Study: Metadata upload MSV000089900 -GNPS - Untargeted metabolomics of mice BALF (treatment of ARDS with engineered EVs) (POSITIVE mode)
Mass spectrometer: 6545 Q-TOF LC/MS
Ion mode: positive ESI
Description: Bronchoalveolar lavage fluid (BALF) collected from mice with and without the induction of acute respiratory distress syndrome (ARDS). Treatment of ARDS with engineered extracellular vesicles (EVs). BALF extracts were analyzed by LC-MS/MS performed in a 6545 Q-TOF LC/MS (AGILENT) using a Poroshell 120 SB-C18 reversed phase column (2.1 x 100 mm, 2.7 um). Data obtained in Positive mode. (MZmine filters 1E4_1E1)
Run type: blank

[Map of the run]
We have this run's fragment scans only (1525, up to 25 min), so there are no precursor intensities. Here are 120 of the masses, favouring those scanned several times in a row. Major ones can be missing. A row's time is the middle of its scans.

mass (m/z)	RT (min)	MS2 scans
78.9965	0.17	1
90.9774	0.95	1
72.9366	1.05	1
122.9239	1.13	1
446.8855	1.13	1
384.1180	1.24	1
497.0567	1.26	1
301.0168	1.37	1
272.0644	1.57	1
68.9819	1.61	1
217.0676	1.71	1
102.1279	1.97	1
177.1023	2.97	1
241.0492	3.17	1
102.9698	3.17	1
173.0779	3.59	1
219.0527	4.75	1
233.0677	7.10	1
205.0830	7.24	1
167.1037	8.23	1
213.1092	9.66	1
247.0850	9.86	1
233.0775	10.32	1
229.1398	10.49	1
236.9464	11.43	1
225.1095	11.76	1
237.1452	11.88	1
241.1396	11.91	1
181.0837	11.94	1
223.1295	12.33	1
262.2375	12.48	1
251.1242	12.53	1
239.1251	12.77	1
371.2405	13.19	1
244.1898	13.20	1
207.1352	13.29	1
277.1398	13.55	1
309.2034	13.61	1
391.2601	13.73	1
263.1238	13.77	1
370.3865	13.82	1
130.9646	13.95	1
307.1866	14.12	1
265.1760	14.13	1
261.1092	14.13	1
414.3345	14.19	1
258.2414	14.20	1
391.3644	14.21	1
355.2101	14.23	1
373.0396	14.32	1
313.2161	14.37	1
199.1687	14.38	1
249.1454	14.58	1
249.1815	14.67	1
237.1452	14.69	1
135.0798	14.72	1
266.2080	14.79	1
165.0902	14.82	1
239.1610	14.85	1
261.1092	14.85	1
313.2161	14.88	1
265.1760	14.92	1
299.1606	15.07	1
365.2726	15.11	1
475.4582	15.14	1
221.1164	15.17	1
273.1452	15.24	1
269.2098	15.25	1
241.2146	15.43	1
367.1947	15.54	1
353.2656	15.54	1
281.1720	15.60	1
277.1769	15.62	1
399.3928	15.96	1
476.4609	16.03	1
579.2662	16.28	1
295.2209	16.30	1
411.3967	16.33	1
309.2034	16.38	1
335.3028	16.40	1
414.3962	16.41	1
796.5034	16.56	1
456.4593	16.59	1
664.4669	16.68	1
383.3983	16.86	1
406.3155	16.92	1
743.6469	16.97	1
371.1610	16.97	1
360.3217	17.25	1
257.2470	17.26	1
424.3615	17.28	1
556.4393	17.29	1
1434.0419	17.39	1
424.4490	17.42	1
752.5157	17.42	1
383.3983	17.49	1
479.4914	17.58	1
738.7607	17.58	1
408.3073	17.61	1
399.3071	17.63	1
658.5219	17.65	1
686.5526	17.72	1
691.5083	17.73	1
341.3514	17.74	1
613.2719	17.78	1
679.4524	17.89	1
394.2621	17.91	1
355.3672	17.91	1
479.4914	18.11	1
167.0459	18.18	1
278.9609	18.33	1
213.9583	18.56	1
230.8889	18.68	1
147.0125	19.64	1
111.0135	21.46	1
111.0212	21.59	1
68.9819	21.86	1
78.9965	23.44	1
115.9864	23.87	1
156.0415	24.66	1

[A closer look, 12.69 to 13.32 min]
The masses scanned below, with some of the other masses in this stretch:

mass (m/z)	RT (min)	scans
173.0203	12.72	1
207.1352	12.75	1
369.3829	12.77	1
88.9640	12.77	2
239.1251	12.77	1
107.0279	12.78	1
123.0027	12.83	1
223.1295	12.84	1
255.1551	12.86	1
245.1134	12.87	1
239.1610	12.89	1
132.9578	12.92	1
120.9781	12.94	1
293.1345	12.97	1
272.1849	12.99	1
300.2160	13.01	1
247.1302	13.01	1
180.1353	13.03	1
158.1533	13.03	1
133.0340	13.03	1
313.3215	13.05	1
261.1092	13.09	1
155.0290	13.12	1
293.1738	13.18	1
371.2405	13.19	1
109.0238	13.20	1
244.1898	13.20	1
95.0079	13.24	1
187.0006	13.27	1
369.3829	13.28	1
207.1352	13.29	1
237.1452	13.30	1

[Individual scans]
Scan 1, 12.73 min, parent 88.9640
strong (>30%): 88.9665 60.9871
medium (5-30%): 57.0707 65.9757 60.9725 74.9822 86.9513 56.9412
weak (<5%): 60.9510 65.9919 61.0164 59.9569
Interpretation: Reads as inorganic or metal-containing ion.

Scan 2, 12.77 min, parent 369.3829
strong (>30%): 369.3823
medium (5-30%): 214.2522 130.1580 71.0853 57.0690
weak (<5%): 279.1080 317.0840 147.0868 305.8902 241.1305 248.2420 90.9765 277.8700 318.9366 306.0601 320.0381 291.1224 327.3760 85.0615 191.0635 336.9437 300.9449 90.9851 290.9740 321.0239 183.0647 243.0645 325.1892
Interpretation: Best ion formula, uncertain: C23H49N2O+. This scan alone may not settle the call.
Candidates for C23H48N2O [M+H]+, with the chance of each:
  1-octyl-3-tetradecylurea, CCCCCCCCCCCCCCNC(=O)NCCCCCCCC: 0.25
  not listed: 0.75
Peak formulas, by exact mass:
  57.0690: C4H9+
  71.0853: C5H11+
  130.1580: C8H20N+
  214.2522: C14H32N+
  327.3760: C21H47N2+ (loss of C2H2O)
  369.3823: C23H49N2O+ (precursor)

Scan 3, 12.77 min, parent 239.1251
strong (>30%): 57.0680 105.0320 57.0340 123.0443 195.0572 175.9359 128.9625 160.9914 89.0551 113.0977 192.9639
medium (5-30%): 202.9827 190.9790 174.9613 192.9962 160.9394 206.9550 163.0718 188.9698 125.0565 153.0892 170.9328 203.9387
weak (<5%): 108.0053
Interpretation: Formula: undetermined. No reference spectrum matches.

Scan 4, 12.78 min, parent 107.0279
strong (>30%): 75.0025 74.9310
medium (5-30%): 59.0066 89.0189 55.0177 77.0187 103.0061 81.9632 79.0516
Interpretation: Precursor loses CH4O to 75.0025. Formula: undetermined. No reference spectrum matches.

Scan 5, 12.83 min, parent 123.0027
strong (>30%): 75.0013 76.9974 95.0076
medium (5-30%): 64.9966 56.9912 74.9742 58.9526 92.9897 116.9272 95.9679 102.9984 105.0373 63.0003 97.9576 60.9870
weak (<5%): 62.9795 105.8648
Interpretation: Reads as inorganic or metal-containing ion. This scan alone may not settle the call.

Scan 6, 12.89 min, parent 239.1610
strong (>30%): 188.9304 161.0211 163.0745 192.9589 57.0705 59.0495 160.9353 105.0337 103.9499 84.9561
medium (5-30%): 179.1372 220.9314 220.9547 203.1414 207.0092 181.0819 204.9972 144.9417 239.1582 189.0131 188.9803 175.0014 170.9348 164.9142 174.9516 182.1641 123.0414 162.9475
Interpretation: Formula: undetermined. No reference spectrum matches.

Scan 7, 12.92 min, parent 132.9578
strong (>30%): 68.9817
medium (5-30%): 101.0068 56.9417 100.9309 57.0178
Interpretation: Reads as inorganic or metal-containing ion.

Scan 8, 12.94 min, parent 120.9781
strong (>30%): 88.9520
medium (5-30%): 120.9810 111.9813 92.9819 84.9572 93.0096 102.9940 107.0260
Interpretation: Precursor loses CH4O to 88.9520. Candidate ion formulas, none certain: C3H5OS2+, score 0.16. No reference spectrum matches.

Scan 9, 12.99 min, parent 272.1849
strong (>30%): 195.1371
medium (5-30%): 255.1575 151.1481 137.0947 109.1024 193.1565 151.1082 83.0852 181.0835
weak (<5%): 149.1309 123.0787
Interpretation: C14H26NO4+; most likely C14H22O4 as [M+NH4]+. No structure assigned.
Candidates for C14H22O4 [M+NH4]+, with the chance of each:
  CCC1(C(C)C)OC(=O)C(=C(C)OC(C)=O)C1C: 0.16
  CC(C)(C)CC(C)(C)C1=CC(=O)OC1CC(=O)O: 0.06
  CCC1(CC)OC(=O)C(=C(C)OC(C)=O)C1(C)C: 0.05
  not listed: 0.73
Peak formulas, by exact mass:
  83.0852: C6H11+
  109.1024: C8H13+
  123.0787: C8H11O+
  137.0947: C9H13O+
  149.1309: C11H17+
  151.1481: C11H19+
  193.1565: C13H21O+ (loss of CH5NO3)
  195.1371: C12H19O2+ (loss of C2H7NO2)
  255.1575: C14H23O4+ (loss of NH3)

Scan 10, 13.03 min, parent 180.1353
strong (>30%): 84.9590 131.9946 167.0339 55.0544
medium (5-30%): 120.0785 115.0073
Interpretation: Best ion formula, uncertain: C9H19NNaO+. Another ion of the same compound would help confirm this. Much of the strong signal is not assigned to this ion.

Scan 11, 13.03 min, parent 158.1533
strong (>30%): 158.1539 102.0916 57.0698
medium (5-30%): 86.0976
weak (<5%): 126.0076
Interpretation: C9H20NO+; most likely C9H19NO as [M+H]+. No structure assigned. This scan alone may not settle the call.
Peak formulas, by exact mass:
  57.0698: C4H9+
  86.0976: C5H12N+ (loss of C4H8O)
  102.0916: C5H12NO+ (loss of C4H8)
  158.1539: C9H20NO+ (precursor)

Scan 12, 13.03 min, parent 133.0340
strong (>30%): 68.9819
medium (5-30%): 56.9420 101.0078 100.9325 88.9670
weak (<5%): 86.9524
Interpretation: Probably not a sample metabolite as such: magnesium adduct ion, MgC3H9O4+.

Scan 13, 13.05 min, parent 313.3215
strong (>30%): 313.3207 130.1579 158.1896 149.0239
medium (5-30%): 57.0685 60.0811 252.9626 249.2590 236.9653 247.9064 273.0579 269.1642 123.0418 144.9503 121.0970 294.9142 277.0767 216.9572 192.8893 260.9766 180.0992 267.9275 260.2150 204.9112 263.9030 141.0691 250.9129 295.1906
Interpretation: Formula: undetermined. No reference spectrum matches.

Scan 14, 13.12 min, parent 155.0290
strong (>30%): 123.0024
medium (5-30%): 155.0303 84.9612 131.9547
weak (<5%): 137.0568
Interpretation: Precursor loses CH4O to 123.0024. Candidate ion formulas, none certain: C6H7N2OS+, score 0.08. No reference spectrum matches.

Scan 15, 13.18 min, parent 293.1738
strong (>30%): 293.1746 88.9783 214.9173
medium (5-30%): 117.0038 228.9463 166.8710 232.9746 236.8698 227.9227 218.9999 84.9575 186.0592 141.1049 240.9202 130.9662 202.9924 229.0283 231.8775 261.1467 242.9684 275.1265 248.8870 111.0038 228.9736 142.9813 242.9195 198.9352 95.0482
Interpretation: Best ion formula, uncertain: C17H25O4+. This scan alone may not settle the call. Much of the strong signal is not assigned to this ion.

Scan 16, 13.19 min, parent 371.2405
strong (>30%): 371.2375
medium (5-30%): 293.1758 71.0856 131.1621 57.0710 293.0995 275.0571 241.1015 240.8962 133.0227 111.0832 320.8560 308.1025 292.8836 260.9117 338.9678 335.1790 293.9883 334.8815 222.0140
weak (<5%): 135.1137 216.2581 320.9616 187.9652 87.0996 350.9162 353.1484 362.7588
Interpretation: Formula: undetermined. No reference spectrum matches.

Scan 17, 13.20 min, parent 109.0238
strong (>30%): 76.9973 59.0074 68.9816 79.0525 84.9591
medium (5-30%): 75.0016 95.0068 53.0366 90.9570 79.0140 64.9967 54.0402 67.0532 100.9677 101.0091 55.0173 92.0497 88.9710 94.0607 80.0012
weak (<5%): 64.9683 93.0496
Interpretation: Precursor loses CH2O to 79.0140, CH4O to 76.9973. Formula: undetermined. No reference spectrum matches.

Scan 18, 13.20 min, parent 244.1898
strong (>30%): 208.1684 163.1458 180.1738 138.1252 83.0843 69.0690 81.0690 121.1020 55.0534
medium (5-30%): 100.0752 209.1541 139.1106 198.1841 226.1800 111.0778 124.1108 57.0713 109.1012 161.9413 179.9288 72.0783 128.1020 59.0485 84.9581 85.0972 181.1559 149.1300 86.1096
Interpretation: C13H26NO3+; most likely C13H25NO3 as [M+H]+. No structure assigned.
Peak formulas, by exact mass:
  55.0534: C4H7+
  57.0713: C4H9+
  59.0485: C3H7O+
  69.0690: C5H9+
  81.0690: C6H9+
  83.0843: C6H11+
  100.0752: C5H10NO+
  109.1012: C8H13+
  121.1020: C9H13+
  124.1108: C8H14N+
  139.1106: C9H15O+
  180.1738: C12H22N+ (loss of CH2O2 + H2O)
  198.1841: C12H24NO+ (loss of CH2O2)
  208.1684: C13H22NO+ (loss of 2 H2O)
  209.1541: C13H21O2+ (loss of H2O + NH3)
  226.1800: C13H24NO2+ (loss of H2O)

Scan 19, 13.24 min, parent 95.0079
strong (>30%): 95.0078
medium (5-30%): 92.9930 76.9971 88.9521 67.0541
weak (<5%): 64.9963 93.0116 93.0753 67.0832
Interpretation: Precursor loses H2O to 76.9971, CH2O to 64.9963. Formula: undetermined. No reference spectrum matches.

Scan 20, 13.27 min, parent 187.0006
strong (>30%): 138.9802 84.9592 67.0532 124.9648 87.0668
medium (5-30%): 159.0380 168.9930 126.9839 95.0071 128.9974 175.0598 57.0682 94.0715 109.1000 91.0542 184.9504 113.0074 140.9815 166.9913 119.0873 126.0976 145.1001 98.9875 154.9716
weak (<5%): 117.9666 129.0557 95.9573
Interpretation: Best ion formula, uncertain: C3H8O7P+. Much of the strong signal is not assigned to this ion.

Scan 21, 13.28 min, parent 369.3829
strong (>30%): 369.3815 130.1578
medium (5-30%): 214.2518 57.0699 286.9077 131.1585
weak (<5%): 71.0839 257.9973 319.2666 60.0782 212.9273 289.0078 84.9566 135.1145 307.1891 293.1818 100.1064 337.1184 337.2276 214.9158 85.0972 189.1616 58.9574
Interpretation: Candidate ion formulas, none certain: C23H49N2O+, score 0.17. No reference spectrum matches.

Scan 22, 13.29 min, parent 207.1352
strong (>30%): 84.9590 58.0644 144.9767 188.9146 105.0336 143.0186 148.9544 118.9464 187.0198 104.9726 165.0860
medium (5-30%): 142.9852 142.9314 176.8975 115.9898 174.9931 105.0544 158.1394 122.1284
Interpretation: Formula: undetermined. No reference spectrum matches.

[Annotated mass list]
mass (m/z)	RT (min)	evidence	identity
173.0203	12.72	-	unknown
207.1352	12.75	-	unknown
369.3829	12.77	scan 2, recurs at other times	tentatively C23H49N2O+ (perhaps background, or a peak's tail)
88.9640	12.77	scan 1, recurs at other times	probably an inorganic or metal-containing ion (perhaps background, or a peak's tail)
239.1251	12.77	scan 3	unknown
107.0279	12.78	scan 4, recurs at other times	unknown (perhaps background, or a peak's tail)
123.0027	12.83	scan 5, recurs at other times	probably an inorganic or metal-containing ion (perhaps background, or a peak's tail)
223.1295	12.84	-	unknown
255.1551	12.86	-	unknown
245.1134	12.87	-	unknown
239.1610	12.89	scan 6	unknown
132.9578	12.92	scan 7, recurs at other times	probably an inorganic or metal-containing ion (perhaps background, or a peak's tail)
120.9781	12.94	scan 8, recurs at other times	unknown (perhaps background, or a peak's tail)
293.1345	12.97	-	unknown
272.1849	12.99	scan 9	probably C14H22O4 [M+NH4]+
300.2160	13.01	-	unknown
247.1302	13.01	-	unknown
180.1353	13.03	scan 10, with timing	probably [M+Na]+ of the molecule that gives 158.1533 (C9H19NO)
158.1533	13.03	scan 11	probably C9H19NO [M+H]+
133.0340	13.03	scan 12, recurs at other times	probably a magnesium adduct ion (perhaps background, or a peak's tail)
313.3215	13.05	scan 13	unknown
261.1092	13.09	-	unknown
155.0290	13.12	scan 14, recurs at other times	unknown (perhaps background, or a peak's tail)
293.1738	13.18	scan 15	tentatively C17H25O4+ (the spectrum may be mixed)
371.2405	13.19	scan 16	unknown
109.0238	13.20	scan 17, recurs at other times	unknown (perhaps background, or a peak's tail)
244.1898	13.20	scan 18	probably C13H25NO3 [M+H]+
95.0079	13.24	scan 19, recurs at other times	unknown (perhaps background, or a peak's tail)
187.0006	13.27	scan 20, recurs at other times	tentatively C3H8O7P+ (the spectrum may be mixed) (perhaps background, or a peak's tail)
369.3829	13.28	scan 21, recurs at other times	unknown (perhaps background, or a peak's tail)
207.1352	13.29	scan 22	unknown
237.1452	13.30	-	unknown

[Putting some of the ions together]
- At 13.03 min, 2 masses probably come from one molecule, C9H19NO: 158.1533 [M+H]+ and 180.1353 [M+Na]+.